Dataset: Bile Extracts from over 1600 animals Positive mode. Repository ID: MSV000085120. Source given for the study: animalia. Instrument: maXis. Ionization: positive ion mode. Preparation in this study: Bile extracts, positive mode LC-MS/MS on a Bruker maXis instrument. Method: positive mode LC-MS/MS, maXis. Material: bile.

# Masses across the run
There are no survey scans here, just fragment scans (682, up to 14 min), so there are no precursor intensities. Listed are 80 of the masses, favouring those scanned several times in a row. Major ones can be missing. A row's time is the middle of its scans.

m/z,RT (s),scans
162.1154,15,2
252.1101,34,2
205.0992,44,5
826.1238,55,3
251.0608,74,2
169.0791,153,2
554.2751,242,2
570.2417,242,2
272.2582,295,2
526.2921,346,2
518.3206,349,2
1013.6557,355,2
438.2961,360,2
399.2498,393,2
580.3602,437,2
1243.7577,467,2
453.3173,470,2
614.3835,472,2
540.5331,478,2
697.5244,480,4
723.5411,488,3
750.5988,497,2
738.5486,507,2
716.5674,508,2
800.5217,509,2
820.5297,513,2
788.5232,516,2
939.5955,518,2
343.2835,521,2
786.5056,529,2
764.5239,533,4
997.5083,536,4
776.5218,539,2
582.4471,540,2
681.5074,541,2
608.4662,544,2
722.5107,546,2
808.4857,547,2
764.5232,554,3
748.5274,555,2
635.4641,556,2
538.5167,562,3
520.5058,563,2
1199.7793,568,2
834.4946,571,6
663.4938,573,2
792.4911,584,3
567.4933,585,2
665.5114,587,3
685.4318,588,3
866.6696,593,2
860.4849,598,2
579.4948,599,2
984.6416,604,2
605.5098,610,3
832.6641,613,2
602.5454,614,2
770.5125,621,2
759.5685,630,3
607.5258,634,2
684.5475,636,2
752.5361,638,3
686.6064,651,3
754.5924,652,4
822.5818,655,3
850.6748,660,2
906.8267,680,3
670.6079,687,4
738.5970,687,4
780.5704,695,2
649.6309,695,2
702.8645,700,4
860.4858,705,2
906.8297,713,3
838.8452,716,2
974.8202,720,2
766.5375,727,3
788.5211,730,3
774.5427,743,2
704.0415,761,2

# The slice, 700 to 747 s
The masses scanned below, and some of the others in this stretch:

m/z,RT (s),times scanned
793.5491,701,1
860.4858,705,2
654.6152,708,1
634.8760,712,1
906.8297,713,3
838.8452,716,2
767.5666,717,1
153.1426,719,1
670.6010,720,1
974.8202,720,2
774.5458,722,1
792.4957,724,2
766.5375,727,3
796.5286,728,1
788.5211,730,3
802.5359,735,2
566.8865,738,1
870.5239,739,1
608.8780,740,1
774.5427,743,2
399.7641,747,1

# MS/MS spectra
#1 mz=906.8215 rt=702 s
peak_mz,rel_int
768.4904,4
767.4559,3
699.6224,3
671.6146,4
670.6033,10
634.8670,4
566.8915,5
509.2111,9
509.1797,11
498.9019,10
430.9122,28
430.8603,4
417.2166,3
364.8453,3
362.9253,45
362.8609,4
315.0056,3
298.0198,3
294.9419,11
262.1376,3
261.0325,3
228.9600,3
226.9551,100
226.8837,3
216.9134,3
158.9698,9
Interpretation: Reads as salt cluster ion. Confidence 0.90.

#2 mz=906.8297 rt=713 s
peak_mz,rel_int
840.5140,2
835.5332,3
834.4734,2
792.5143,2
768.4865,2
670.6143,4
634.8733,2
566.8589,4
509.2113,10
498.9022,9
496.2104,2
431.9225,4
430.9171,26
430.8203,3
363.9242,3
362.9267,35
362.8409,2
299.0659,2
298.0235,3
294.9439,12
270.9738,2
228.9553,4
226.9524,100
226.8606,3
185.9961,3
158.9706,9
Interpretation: Reads as salt cluster ion. A better scan would help confirm this. Confidence 0.69.

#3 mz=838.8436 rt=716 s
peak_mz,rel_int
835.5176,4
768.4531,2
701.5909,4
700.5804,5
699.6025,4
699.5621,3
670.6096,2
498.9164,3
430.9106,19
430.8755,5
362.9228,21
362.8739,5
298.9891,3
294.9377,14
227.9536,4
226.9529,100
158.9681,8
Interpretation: Reads as salt cluster ion. Confidence 0.89.

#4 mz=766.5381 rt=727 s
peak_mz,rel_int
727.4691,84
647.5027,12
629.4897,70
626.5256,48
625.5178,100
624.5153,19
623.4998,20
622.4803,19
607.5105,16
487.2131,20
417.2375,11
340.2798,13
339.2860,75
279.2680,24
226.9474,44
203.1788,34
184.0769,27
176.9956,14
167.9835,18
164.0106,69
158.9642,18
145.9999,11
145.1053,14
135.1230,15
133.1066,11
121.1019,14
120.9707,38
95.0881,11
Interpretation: Tentative composition C43H77NO8P+. Confidence 0.79. Class: Glycerophospholipids.
Peaks:
- 647.5027 C36H72O7P+
- 629.4897 C36H70O6P+
- 626.5256 C37H73NO4P+
- 624.5153 C37H71NO4P+
- 417.2375 C21H38O6P+
- 279.2680 C19H35O+
- 203.1788 C15H23+
- 184.0769 C12H10NO+
- 176.9956 C5H6O5P+
- 164.0106 C4H7NO4P+
- 145.9999 C4H5NO3P+
- 121.1019 C9H13+

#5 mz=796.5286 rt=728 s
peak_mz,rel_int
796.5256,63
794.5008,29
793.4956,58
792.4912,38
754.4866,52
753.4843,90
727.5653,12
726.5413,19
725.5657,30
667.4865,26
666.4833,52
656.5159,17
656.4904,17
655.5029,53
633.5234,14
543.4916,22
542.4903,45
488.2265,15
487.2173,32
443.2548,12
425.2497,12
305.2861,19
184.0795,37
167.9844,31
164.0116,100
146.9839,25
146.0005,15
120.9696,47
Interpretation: Neutral losses: C3H6 to 754.4866, C5H7NO3 to 667.4865.

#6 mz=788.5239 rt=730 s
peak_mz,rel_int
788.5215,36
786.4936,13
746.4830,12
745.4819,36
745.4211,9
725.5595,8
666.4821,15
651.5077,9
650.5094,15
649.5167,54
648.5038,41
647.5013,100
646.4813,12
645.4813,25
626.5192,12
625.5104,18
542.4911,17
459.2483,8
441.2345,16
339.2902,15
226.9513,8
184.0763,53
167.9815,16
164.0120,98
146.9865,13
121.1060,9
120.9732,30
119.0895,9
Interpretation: Tentative composition C45H75NO8P+. A better scan would help confirm this. Confidence 0.71.
Peaks:
- 788.5215 C45H75NO8P+ (precursor)
- 745.4819 C43H70O8P+ loss of C2H5N
- 666.4821 C38H69NO6P+
- 649.5167 C43H69O4+
- 459.2483 C23H40O7P+
- 339.2902 C21H39O3+
- 184.0763 C12H10NO+

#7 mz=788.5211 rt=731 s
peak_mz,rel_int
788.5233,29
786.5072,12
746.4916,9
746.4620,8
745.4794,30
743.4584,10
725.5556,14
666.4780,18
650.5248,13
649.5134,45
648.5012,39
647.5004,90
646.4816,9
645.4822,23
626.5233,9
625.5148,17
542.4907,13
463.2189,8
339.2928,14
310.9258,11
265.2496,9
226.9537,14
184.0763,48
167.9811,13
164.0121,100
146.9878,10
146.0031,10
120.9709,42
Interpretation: Tentative composition C45H75NO8P+. A better scan would help confirm this. Confidence 0.70.
Peaks:
- 788.5233 C45H75NO8P+ (precursor)
- 745.4794 C43H70O8P+ loss of C2H5N
- 666.4780 C42H67O4P+•
- 339.2928 C24H37N+•
- 184.0763 C12H10NO+

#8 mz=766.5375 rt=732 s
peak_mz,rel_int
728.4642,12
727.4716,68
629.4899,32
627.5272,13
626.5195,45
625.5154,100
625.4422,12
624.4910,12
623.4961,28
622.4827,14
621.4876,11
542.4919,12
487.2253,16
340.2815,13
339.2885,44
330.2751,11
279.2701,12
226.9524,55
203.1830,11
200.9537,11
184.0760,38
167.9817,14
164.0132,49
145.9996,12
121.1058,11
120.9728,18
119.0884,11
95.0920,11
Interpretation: The ion is C43H77NO8P+.

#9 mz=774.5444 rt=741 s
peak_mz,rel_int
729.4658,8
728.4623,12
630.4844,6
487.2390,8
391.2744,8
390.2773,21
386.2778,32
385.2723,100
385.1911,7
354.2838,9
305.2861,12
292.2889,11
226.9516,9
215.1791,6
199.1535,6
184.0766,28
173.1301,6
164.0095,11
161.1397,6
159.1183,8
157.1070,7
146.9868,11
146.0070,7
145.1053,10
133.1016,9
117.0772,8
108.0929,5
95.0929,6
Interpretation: Tentative composition C45H77NO7P+. Confidence 0.79. Class: Glycerophospholipids.
Peaks:
- 385.1911 C23H30O3P+
- 305.2861 C21H37O+
- 215.1791 C16H23+
- 184.0766 C12H10NO+
- 133.1016 C10H13+

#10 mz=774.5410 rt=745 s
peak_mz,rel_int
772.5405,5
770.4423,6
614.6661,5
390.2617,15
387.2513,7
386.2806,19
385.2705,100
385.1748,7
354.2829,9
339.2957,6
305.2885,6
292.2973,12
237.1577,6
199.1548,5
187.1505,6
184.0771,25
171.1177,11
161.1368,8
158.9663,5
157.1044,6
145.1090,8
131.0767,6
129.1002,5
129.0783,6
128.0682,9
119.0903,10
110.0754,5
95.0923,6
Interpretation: Tentative composition C45H77NO7P+. Confidence 0.77. Class: Glycerophospholipids. A better scan would help confirm this.
Peaks:
- 386.2806 C21H41NO3P+
- 385.2705 C18H42O6P+
- 171.1177 C13H15+

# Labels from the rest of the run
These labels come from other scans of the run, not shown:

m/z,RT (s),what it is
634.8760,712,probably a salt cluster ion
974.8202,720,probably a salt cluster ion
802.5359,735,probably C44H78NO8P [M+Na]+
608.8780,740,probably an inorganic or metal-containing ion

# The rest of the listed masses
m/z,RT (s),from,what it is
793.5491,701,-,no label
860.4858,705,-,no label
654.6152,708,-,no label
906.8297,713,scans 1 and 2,probably a salt cluster ion
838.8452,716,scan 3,probably a salt cluster ion
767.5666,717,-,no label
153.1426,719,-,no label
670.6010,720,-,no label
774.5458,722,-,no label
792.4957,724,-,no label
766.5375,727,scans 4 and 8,tentatively C43H77NO8P+
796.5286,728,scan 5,no label
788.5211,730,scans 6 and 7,tentatively C45H75NO8P+
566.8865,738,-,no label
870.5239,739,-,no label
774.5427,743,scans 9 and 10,tentatively C45H77NO7P+
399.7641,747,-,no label